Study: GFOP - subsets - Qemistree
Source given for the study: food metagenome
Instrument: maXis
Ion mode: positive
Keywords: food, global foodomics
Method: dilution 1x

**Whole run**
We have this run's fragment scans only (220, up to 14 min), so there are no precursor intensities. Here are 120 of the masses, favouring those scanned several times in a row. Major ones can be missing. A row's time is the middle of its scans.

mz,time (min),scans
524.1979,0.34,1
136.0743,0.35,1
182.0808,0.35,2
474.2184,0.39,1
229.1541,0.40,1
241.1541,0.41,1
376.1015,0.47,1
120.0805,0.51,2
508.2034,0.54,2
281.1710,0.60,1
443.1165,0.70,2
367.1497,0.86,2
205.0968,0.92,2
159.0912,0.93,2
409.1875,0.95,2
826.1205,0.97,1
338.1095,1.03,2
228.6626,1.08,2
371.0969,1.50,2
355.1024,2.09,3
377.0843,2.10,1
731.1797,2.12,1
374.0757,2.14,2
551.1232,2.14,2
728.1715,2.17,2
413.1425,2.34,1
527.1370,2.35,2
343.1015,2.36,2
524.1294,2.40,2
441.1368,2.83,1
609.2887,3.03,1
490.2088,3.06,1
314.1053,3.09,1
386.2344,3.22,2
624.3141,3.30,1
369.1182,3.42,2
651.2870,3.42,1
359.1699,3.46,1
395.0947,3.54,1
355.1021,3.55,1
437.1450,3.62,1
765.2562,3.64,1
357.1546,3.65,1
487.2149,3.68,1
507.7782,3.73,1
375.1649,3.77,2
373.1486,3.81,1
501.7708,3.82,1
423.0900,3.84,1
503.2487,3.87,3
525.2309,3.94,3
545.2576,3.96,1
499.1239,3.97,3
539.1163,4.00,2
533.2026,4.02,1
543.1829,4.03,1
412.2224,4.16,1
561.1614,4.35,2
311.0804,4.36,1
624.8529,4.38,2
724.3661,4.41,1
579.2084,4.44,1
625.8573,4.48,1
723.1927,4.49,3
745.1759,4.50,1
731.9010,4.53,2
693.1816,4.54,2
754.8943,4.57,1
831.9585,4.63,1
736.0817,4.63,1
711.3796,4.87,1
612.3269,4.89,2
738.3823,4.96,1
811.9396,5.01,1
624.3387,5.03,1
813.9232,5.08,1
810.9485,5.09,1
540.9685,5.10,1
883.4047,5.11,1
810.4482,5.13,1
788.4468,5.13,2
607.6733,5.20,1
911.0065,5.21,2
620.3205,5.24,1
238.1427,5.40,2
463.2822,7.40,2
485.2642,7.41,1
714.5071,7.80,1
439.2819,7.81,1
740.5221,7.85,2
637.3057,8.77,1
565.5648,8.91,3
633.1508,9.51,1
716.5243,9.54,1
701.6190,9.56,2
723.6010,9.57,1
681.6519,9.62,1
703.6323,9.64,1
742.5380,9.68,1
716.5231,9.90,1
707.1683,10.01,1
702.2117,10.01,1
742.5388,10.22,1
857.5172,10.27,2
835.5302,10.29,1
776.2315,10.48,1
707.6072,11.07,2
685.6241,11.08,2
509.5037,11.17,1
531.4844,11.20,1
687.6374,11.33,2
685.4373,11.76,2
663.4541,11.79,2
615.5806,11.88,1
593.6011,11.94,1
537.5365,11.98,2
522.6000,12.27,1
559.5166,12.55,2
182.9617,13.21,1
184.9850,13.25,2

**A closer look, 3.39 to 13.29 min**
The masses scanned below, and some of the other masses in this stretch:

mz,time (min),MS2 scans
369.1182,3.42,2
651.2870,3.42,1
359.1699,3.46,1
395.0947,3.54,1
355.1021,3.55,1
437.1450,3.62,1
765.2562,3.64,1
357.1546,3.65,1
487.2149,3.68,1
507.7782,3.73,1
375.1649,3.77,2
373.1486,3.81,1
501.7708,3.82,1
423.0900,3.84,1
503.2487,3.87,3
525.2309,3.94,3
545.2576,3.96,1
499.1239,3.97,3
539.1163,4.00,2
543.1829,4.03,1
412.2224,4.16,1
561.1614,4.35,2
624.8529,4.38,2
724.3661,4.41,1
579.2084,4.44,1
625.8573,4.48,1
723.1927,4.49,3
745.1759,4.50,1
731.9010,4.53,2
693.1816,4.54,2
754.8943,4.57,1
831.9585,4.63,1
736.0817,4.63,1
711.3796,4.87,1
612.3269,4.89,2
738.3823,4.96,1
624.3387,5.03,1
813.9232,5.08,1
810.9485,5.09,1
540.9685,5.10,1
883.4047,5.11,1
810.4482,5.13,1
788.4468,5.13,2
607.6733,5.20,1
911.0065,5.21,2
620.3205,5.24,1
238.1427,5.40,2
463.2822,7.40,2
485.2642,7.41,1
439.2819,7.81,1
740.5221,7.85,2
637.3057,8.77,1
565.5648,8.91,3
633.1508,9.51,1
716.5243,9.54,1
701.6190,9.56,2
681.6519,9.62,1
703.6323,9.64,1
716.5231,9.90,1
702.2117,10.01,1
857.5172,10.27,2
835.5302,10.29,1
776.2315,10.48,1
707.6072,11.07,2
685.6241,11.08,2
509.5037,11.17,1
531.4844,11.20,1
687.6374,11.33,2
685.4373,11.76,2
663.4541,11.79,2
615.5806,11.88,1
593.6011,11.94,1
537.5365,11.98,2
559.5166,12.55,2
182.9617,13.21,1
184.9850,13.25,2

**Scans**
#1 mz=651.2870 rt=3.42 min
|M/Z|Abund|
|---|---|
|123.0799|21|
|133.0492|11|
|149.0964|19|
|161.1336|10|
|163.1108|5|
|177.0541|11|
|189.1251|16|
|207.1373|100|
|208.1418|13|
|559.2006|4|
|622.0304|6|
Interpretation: Best ion formula, uncertain: C29H47O16+.
Assigned peaks:
  207.1373 C13H19O2+
  177.0541 C10H9O3+
  163.1108 C11H15O+
  149.0964 C10H13O+
  133.0492 C5H9O4+
  123.0799 C8H11O+

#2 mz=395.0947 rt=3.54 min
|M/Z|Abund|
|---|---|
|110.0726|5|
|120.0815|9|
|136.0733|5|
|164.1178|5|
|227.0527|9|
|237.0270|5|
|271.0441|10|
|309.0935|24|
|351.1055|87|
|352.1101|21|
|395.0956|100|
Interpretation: Neutral losses: CO2 to 351.1055, C3H2O3 to 309.0935. Low-mass fragments fit 120.0815 C8H10N+. No confident formula. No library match.

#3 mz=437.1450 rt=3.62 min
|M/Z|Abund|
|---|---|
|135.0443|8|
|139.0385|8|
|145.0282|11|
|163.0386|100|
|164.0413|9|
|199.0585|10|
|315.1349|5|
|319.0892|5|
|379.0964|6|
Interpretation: Tentative formulas, best first: C22H21N4O6+, score 0.17. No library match.

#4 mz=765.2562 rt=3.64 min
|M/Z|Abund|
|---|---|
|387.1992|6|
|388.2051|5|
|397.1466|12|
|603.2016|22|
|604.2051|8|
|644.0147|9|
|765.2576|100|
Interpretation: Tentatively Eleutheroside E, COc1cc(C2OCC3C(c4cc(OC)c(OC5OC(CO)C(O)C(O)C5O)c(OC)c4)OCC23)cc(OC)c1OC1OC(CO)C(O)C(O)C1O or a related isomer (C34H46O18, [M+Na]+). Likely class: Lignan glycosides.
Assigned peaks:
  765.2576 C34H46NaO18+ (precursor)
  603.2016 C28H36NaO13+

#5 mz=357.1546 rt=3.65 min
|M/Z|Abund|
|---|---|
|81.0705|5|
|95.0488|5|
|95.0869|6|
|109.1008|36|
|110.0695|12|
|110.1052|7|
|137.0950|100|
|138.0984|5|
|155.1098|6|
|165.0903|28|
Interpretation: Best ion formula, uncertain: C16H22N4NaO4+. This ion alone may not settle the call.
Assigned peaks:
  165.0903 C10H13O2+
  137.0950 C9H13O+
  110.0695 C3H9N3Na+
  109.1008 C8H13+
  95.0488 C6H7O+
  81.0705 C6H9+

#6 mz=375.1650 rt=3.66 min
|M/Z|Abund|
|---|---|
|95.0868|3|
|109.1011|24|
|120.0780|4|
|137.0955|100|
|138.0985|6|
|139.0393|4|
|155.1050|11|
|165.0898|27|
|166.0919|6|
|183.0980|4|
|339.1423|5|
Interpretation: Best ion formula, uncertain: C17H27O9+.
Assigned peaks:
  339.1423 C17H23O7+ (loss of 2 H2O)
  165.0898 C10H13O2+
  137.0955 C9H13O+
  109.1011 C8H13+

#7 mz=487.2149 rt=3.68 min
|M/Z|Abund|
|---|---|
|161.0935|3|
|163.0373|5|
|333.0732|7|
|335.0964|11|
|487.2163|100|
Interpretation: Best ion formula, uncertain: C21H36NaO11+.
Ranked candidates for C21H36O11 [M+Na]+:
  C=CC(C)(CCC=C(C)CO)OC1OC(COC2OCC(O)C(O)C2O)C(O)C(O)C1O 0.23
  C=CC(C)(CCC=C(C)CO)OC1OC(COC2OCC(O)(CO)C2O)C(O)C(O)C1O 0.10
  other 0.67
Assigned peaks:
  487.2163 C21H36NaO11+ (precursor)
  335.0964 C13H19O10+
  161.0935 C9H14NaO+

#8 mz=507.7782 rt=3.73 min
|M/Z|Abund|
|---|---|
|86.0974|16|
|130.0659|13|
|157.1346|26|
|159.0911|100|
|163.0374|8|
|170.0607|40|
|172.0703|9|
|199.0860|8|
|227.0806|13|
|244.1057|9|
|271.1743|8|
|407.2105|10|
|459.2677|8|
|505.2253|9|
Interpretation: Low-mass fragments fit 172.0703 C6H10N3O3+, 159.0911 C10H11N2+. No confident formula. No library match.

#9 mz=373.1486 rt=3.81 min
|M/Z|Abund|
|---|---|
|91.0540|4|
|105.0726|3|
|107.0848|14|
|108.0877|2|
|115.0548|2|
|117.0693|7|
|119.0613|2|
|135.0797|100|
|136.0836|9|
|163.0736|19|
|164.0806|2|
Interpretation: Best ion formula, uncertain: C17H25O9+.
Assigned peaks:
  135.0797 C9H11O+
  117.0693 C9H9+
  107.0848 C8H11+
  91.0540 C7H7+

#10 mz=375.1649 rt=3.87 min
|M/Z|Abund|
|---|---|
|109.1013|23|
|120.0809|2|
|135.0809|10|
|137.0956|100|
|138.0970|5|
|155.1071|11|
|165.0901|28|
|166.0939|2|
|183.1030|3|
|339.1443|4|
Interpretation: Best ion formula, uncertain: C17H27O9+.
Assigned peaks:
  339.1443 C17H23O7+ (loss of 2 H2O)
  165.0901 C10H13O2+
  155.1071 C9H15O2+
  137.0956 C9H13O+
  135.0809 C9H11O+
  109.1013 C8H13+

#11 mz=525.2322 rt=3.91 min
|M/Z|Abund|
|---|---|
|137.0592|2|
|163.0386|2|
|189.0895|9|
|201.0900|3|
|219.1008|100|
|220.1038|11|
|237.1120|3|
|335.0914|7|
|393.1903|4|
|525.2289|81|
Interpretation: C24H38NaO11+; most likely C24H38O11 as [M+Na]+. No structure assigned. Likely class: Fatty Acyls. This ion alone may not settle the call.
Assigned peaks:
  525.2289 C24H38NaO11+ (precursor)
  219.1008 C13H15O3+
  189.0895 C12H13O2+

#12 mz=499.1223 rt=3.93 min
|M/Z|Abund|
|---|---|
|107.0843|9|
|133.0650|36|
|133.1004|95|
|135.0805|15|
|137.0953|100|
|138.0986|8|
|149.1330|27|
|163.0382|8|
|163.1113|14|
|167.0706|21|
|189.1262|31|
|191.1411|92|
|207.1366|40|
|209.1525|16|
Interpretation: Best ion formula, uncertain: C25H23O11+. A better scan would help confirm this.
Ranked candidates:
  1,4-Dicaffeoylquinic acid, O=C(C=Cc1ccc(O)c(O)c1)OC1C(O)CC(OC(=O)C=Cc2ccc(O)c(O)c2)(C(=O)O)CC1O as [M+H-H2O]+ 0.09
  Isochlorogenic acid A, O=C(C=Cc1ccc(O)c(O)c1)OC1CC(O)(C(=O)O)CC(OC(=O)C=Cc2ccc(O)c(O)c2)C1O as [M+H-H2O]+ 0.07
  Cynarin, O=C(C=Cc1ccc(O)c(O)c1)OC1CC(OC(=O)C=Cc2ccc(O)c(O)c2)(C(=O)O)CC(O)C1O as [M+H-H2O]+ 0.05
  3,4-di-O-caffeoylquinic acid, O=C(C=Cc1ccc(O)c(O)c1)OC1CC(O)(C(=O)O)CC(O)C1OC(=O)C=Cc1ccc(O)c(O)c1 as [M+H-H2O]+ 0.05
  3,4-Dicaffeoyl-1,5-quinolactone, O=C(C=Cc1ccc(O)c(O)c1)OC1CC2(O)CC(OC2=O)C1OC(=O)C=Cc1ccc(O)c(O)c1 as [M+H]+ 0.05
  other 0.69
Assigned peaks:
  189.1262 C13H17O+
  167.0706 C9H11O3+
  163.1113 C11H15O+
  163.0382 C9H7O3+
  137.0953 C9H13O+
  135.0805 C9H11O+
  133.1004 C10H13+
  133.0650 C9H9O+
  107.0843 C8H11+

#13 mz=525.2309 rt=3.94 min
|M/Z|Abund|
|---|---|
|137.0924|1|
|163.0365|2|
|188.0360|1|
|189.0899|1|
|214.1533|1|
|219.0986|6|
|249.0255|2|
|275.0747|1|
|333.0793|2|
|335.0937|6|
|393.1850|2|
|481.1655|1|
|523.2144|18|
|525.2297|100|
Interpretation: C24H38NaO11+; most likely C24H38O11 as [M+Na]+. No structure assigned.

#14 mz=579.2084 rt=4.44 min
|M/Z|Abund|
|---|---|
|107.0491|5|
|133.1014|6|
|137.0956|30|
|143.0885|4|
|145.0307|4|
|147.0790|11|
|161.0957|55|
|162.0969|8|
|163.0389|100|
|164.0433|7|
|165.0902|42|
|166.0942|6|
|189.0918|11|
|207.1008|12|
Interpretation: Best ion formula, uncertain: C28H35O13+.
Assigned peaks:
  207.1008 C12H15O3+
  165.0902 C10H13O2+
  163.0389 C9H7O3+
  161.0957 C11H13O+
  137.0956 C9H13O+
  133.1014 C10H13+
  107.0491 C7H7O+

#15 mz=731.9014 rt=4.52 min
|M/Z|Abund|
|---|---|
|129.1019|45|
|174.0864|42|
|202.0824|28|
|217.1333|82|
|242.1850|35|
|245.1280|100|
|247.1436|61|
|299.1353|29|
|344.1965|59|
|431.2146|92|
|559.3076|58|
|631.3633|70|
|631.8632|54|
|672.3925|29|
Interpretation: Low-mass fragments fit 174.0864 C6H12N3O3+. No confident formula. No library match.

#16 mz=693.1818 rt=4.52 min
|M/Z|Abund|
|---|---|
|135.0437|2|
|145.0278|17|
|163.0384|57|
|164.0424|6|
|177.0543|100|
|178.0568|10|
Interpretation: Tentatively COc1cc(C=CC(=O)OC2C(OC(=O)C=Cc3ccc(O)c(O)c3)CC(O)(C(=O)O)CC2OC(=O)C=Cc2ccc(O)c(O)c2)ccc1O or a related isomer (C35H32O15, [M+H]+). Likely class: Organooxygen compounds.
Ranked candidates for C35H32O15 [M+H]+:
  COc1cc(C=CC(=O)OC2C(OC(=O)C=Cc3ccc(O)c(O)c3)CC(O)(C(=O)O)CC2OC(=O)C=Cc2ccc(O)c(O)c2)ccc1O 0.36
  COc1cc(C=CC(=O)OC2CC(O)(C(=O)O)CC(OC(=O)C=Cc3ccc(O)c(O)c3)C2OC(=O)C=Cc2ccc(O)c(O)c2)ccc1O (in silico) 0.09
  other 0.55
Assigned peaks:
  177.0543 C10H9O3+
  163.0384 C9H7O3+
  145.0278 C9H5O2+

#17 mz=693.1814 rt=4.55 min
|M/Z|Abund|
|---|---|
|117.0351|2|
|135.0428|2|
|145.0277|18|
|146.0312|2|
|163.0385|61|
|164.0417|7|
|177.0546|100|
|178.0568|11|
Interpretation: Tentatively COc1cc(C=CC(=O)OC2C(OC(=O)C=Cc3ccc(O)c(O)c3)CC(O)(C(=O)O)CC2OC(=O)C=Cc2ccc(O)c(O)c2)ccc1O or a related isomer (C35H32O15, [M+H]+). Likely class: Organooxygen compounds.
Ranked candidates for C35H32O15 [M+H]+:
  COc1cc(C=CC(=O)OC2C(OC(=O)C=Cc3ccc(O)c(O)c3)CC(O)(C(=O)O)CC2OC(=O)C=Cc2ccc(O)c(O)c2)ccc1O 0.36
  COc1cc(C=CC(=O)OC2CC(O)(C(=O)O)CC(OC(=O)C=Cc3ccc(O)c(O)c3)C2OC(=O)C=Cc2ccc(O)c(O)c2)ccc1O (in silico) 0.09
  other 0.55
Assigned peaks:
  177.0546 C10H9O3+
  163.0385 C9H7O3+
  145.0277 C9H5O2+

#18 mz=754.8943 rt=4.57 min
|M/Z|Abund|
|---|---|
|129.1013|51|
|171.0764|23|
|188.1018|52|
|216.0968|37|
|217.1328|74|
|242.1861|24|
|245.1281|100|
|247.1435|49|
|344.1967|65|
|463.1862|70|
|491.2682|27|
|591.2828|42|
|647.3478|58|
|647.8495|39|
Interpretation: No confident formula. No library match.

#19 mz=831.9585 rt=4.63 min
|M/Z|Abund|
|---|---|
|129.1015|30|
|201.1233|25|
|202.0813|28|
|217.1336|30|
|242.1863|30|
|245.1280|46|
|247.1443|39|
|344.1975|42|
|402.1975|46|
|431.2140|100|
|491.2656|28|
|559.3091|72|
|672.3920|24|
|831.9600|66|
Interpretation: No confident formula. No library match.

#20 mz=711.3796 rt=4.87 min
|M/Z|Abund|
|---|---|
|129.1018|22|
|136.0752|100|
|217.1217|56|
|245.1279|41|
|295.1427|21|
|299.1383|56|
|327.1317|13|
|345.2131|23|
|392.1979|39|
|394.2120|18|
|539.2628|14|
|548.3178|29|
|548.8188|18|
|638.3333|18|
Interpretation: No confident formula. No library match.

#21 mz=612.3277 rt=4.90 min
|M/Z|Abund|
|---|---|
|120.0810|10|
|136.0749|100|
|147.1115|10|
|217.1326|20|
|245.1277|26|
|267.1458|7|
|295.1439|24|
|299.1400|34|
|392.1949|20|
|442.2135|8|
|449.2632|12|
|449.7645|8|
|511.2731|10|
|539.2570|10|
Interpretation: Low-mass fragments fit 147.1115 C6H15N2O2+, 120.0810 C8H10N+. No confident formula. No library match.

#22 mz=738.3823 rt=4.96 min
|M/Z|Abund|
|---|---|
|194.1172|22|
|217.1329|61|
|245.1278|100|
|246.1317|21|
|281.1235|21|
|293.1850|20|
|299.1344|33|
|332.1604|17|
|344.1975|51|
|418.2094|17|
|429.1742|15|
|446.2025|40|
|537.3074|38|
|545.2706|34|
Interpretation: Best ion formula, uncertain: C37H52N7O9+.
Assigned peaks:
  446.2025 C21H28N5O6+
  293.1850 C16H25N2O3+
  245.1278 C14H17N2O2+
  217.1329 C13H17N2O+
  194.1172 C11H16NO2+

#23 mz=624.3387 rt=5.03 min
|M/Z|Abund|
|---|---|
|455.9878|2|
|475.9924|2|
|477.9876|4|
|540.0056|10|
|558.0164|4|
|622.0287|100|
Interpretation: Best ion formula, uncertain: C32H50NO11+. The call may need more than this one scan. Much of the strong signal is not assigned to this ion.

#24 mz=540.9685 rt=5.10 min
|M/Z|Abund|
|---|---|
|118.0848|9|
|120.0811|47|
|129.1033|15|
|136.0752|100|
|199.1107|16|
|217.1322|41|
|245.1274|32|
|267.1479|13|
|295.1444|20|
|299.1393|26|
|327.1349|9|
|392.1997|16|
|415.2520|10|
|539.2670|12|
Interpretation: Low-mass fragments fit 120.0811 C8H10N+. No confident formula. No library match.

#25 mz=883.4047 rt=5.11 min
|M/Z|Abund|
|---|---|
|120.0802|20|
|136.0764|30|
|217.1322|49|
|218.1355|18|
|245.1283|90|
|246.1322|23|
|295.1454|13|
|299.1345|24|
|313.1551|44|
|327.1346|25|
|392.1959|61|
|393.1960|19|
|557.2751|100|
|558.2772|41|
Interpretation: Best ion formula, uncertain: C50H55N6O9+.
Assigned peaks:
  392.1959 C23H26N3O3+
  313.1551 C18H21N2O3+
  295.1454 C23H19+
  245.1283 C14H17N2O2+
  217.1322 C13H17N2O+
  136.0764 C8H10NO+
  120.0802 C8H10N+

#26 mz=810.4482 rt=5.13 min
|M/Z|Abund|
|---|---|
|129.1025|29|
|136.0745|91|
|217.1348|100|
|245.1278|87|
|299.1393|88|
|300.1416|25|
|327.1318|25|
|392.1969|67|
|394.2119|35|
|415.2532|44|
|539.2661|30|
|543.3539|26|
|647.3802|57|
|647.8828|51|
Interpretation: Low-mass fragments fit 129.1025 C6H13N2O+. No confident formula. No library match.

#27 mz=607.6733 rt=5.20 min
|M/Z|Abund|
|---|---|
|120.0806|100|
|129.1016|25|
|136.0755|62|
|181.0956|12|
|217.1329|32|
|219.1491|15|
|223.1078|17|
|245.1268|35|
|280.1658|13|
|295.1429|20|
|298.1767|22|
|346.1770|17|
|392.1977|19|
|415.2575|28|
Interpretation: Low-mass fragments fit 120.0806 C8H10N+. No confident formula. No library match.

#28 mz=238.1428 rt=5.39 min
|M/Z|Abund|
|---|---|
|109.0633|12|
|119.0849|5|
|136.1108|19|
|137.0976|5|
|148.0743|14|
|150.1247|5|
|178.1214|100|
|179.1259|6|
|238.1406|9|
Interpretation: C13H20NO3+; most likely C13H19NO3 as [M+H]+. No structure assigned.
Assigned peaks:
  238.1406 C13H20NO3+ (precursor)
  178.1214 C11H16NO+ (loss of C2H4O2)
  148.0743 C9H10NO+ (loss of C4H10O2)
  136.1108 C9H14N+
  119.0849 C9H11+

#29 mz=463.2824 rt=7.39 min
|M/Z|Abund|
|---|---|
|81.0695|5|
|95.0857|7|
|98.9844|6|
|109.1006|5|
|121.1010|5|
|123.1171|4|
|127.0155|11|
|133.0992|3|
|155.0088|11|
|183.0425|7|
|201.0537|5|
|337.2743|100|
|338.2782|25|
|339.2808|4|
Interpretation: Tentatively CCCCCC=CCC=CCCCCCCCC(=O)OCC(O)COP(=O)(O)OCC or a related isomer (C23H43O7P, [M+H]+). Likely class: Glycerophospholipids.
Ranked candidates for C23H43O7P [M+H]+:
  CCCCCC=CCC=CCCCCCCCC(=O)OCC(O)COP(=O)(O)OCC 0.41
  CCCCCC=CCC=CCCCCCCCC(=O)OC(CO)COP(=O)(O)OCC (in silico) 0.05
  other 0.54
Assigned peaks:
  337.2743 C21H37O3+
  201.0537 C12H9O3+
  183.0425 C12H7O2+
  127.0155 C2H8O4P+
  121.1010 C9H13+
  109.1006 C8H13+
  98.9844 H4O4P+
  95.0857 C7H11+
  81.0695 C6H9+

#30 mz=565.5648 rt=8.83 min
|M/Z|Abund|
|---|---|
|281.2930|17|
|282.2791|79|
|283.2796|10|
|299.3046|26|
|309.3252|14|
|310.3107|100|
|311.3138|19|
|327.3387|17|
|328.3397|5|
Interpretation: Tentatively N-[2-(hexadecanoylamino)ethyl]octadecanamide, CCCCCCCCCCCCCCCCCC(=O)NCCNC(=O)CCCCCCCCCCCCCCC or a related isomer (C36H72N2O2, [M+H]+). Likely class: Fatty Acyls.
Ranked candidates for C36H72N2O2 [M+H]+:
  N-[2-(hexadecanoylamino)ethyl]octadecanamide, CCCCCCCCCCCCCCCCCC(=O)NCCNC(=O)CCCCCCCCCCCCCCC 0.43
  other 0.57
Assigned peaks:
  310.3107 C20H40NO+
  309.3252 C20H41N2+
  299.3046 C18H39N2O+
  282.2791 C18H36NO+
  281.2930 C18H37N2+

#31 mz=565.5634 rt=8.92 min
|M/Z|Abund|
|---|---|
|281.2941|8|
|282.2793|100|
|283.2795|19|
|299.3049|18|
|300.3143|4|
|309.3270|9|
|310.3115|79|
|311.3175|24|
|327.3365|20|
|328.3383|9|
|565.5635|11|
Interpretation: Tentatively N-[2-(hexadecanoylamino)ethyl]octadecanamide, CCCCCCCCCCCCCCCCCC(=O)NCCNC(=O)CCCCCCCCCCCCCCC or a related isomer (C36H72N2O2, [M+H]+). Likely class: Fatty Acyls.
Ranked candidates for C36H72N2O2 [M+H]+:
  N-[2-(hexadecanoylamino)ethyl]octadecanamide, CCCCCCCCCCCCCCCCCC(=O)NCCNC(=O)CCCCCCCCCCCCCCC 0.43
  other 0.57
Assigned peaks:
  565.5635 C36H73N2O2+ (precursor)
  327.3365 C20H43N2O+
  310.3115 C20H40NO+
  309.3270 C20H41N2+
  299.3049 C18H39N2O+
  282.2793 C18H36NO+
  281.2941 C18H37N2+

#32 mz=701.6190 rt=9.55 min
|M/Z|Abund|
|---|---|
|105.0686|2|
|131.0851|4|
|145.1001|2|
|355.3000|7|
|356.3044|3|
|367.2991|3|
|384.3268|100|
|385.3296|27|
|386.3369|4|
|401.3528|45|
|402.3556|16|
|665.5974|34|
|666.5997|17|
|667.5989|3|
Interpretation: Best ion formula, uncertain: C44H81N2O4+.
Ranked candidates for C44H80N2O4 [M+H]+:
  CCCCCCC(O)CCCCCCCCCCC(=O)NCc1cccc(CNC(=O)CCCCCCCCCCC(O)CCCCCC)c1 0.28
  CCCCCCC(O)CCCCCCCCCCC(=O)NCc1ccc(CNC(=O)CCCCCCCCCCC(O)CCCCCC)cc1 0.17
  CCCCCCCC(O)CCCCCCCCCC(=O)NCc1cccc(CNC(=O)CCCCCCCCCC(O)CCCCCCC)c1 0.03
  other 0.52
Assigned peaks:
  665.5974 C44H77N2O2+ (loss of 2 H2O)
  401.3528 C26H45N2O+
  384.3268 C26H42NO+
  355.3000 C25H39O+

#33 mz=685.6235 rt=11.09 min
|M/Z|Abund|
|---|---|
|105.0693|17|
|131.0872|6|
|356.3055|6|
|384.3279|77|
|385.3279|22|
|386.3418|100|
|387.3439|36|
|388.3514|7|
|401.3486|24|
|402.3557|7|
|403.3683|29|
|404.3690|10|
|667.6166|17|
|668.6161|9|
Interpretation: Low-mass fragments fit 105.0693 C8H9+. No confident formula. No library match.

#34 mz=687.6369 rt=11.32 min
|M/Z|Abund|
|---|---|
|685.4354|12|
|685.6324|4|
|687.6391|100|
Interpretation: Ion formula C42H84N2NaO3+; adduct and structure open. This ion alone may not settle the call.

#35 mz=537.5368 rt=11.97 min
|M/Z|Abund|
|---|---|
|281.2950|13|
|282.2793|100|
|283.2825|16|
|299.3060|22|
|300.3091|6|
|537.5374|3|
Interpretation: Tentatively N-[2-(hexadecanoylamino)ethyl]hexadecanamide, CCCCCCCCCCCCCCCC(=O)NCCNC(=O)CCCCCCCCCCCCCCC or a related isomer (C34H68N2O2, [M+H]+). Likely class: Fatty Acyls.
Assigned peaks:
  537.5374 C34H69N2O2+ (precursor)
  299.3060 C18H39N2O+
  282.2793 C18H36NO+
  281.2950 C18H37N2+

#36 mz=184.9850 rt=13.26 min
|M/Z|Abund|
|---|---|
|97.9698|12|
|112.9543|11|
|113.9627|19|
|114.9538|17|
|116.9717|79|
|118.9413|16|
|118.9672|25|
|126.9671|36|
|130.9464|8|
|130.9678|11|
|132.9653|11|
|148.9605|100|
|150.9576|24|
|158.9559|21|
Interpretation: Reads as inorganic or metal-containing ion.

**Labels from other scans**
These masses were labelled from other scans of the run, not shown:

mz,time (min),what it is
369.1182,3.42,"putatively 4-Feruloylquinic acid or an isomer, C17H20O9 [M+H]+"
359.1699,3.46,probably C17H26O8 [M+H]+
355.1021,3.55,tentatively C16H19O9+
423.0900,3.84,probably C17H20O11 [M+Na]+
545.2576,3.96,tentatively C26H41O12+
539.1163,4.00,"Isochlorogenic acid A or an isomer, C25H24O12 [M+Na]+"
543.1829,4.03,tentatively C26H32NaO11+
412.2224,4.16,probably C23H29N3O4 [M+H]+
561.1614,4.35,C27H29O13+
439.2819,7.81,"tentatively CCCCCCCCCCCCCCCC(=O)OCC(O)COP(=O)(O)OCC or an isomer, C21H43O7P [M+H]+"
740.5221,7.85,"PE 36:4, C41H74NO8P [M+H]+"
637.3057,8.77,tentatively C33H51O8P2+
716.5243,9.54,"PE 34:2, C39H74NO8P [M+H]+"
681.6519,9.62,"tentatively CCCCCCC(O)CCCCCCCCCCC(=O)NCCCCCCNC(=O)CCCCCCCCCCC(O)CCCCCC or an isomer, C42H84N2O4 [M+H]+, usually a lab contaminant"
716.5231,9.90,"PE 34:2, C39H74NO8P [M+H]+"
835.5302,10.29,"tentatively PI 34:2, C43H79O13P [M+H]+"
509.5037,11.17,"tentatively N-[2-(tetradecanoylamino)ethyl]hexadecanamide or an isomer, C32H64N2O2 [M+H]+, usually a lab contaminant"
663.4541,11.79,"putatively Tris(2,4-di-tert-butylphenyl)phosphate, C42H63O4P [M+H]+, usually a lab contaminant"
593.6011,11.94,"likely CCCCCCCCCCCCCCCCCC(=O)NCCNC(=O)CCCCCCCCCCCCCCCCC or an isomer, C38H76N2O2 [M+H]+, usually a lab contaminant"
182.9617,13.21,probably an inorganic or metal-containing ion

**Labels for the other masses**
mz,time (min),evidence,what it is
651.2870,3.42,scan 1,tentatively C29H47O16+
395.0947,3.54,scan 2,not assigned
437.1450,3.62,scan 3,not assigned
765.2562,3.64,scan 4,"tentatively Eleutheroside E or an isomer, C34H46O18 [M+Na]+"
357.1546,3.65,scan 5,tentatively C16H22N4NaO4+
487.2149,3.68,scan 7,tentatively C21H36NaO11+
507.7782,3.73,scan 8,not assigned
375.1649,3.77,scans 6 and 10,tentatively C17H27O9+
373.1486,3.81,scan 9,tentatively C17H25O9+
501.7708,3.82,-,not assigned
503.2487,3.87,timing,probably [M+H]+ of the molecule that gives 525.2309 (C24H38O11)
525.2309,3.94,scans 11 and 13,probably C24H38O11 [M+Na]+
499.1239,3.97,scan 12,tentatively C25H23O11+
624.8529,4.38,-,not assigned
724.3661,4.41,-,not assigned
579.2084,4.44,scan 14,tentatively C28H35O13+
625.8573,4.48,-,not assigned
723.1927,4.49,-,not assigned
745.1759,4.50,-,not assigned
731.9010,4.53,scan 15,not assigned
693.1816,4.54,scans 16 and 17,"tentatively COc1cc(C=CC(=O)OC2C(OC(=O)C=Cc3ccc(O)c(O)c3)CC(O)(C(=O)O)CC2OC(=O)C=Cc2ccc(O)c(O)c2)ccc1O or an isomer, C35H32O15 [M+H]+"
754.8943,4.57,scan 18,not assigned
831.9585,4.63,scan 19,not assigned
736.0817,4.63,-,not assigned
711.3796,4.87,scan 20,not assigned
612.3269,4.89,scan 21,not assigned
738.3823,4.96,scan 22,tentatively C37H52N7O9+
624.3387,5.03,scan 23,tentatively C32H50NO11+ (the spectrum may be mixed)
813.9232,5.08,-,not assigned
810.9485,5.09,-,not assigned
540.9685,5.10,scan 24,not assigned
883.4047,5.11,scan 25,tentatively C50H55N6O9+
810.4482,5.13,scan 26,not assigned
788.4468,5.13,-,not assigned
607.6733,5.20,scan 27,not assigned
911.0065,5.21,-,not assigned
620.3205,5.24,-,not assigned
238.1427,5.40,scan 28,probably C13H19NO3 [M+H]+
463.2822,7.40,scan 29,"tentatively CCCCCC=CCC=CCCCCCCCC(=O)OCC(O)COP(=O)(O)OCC or an isomer, C23H43O7P [M+H]+"
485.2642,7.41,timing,probably [M+Na]+ of the molecule that gives 463.2822 (tentatively CCCCCC=CCC=CCCCCCCCC(=O)OCC(O)COP(=O)(O)OCC or an isomer)
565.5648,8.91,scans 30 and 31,"tentatively N-[2-(hexadecanoylamino)ethyl]octadecanamide or an isomer, C36H72N2O2 [M+H]+, usually a lab contaminant"
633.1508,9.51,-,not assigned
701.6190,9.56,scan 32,tentatively C44H81N2O4+
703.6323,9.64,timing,"probably [M+Na]+ of the molecule that gives 681.6519 (C42H84N2O4), usually a lab contaminant"
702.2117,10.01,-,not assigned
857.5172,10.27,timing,probably [M+Na]+ of the molecule that gives 835.5302 (tentatively PI 34:2)
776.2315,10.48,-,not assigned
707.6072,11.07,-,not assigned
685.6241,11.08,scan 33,not assigned
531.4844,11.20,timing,"probably [M+Na]+ of the molecule that gives 509.5037 (C32H64N2O2), usually a lab contaminant"
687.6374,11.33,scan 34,probably C42H84N2NaO3+
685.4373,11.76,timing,"probably [M+Na]+ of the molecule that gives 663.4541 (putatively Tris(2,4-di-tert-butylphenyl)phosphate), usually a lab contaminant"
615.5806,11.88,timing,"probably [M+Na]+ of the molecule that gives 593.6011 (C38H76N2O2), usually a lab contaminant"
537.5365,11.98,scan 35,"tentatively N-[2-(hexadecanoylamino)ethyl]hexadecanamide or an isomer, C34H68N2O2 [M+H]+, usually a lab contaminant"
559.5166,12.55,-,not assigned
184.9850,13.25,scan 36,probably an inorganic or metal-containing ion

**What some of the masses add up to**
- At 3.94 min, 2 masses probably come from one molecule, C24H38O11: 525.2309 [M+Na]+ and 503.2487 [M+H]+.
- At 7.40 min, 2 masses probably come from one molecule, tentatively CCCCCC=CCC=CCCCCCCCC(=O)OCC(O)COP(=O)(O)OCC or an isomer (C23H43O7P): 463.2822 [M+H]+ and 485.2642 [M+Na]+.
- At 9.62 min, 2 masses probably come from one molecule, tentatively CCCCCCC(O)CCCCCCCCCCC(=O)NCCCCCCNC(=O)CCCCCCCCCCC(O)CCCCCC or an isomer (C42H84N2O4), usually a lab contaminant: 681.6519 [M+H]+ and 703.6323 [M+Na]+.
- At 10.29 min, 2 masses probably come from one molecule, tentatively PI 34:2 (C43H79O13P): 835.5302 [M+H]+ and 857.5172 [M+Na]+.
- At 11.17 min, 2 masses probably come from one molecule, tentatively N-[2-(tetradecanoylamino)ethyl]hexadecanamide or an isomer (C32H64N2O2), usually a lab contaminant: 509.5037 [M+H]+ and 531.4844 [M+Na]+.
- At 11.79 min, 2 masses probably come from one molecule, putatively Tris(2,4-di-tert-butylphenyl)phosphate (C42H63O4P), usually a lab contaminant: 663.4541 [M+H]+ and 685.4373 [M+Na]+.
- At 11.94 min, 2 masses probably come from one molecule, likely CCCCCCCCCCCCCCCCCC(=O)NCCNC(=O)CCCCCCCCCCCCCCCCC or an isomer (C38H76N2O2), usually a lab contaminant: 593.6011 [M+H]+ and 615.5806 [M+Na]+.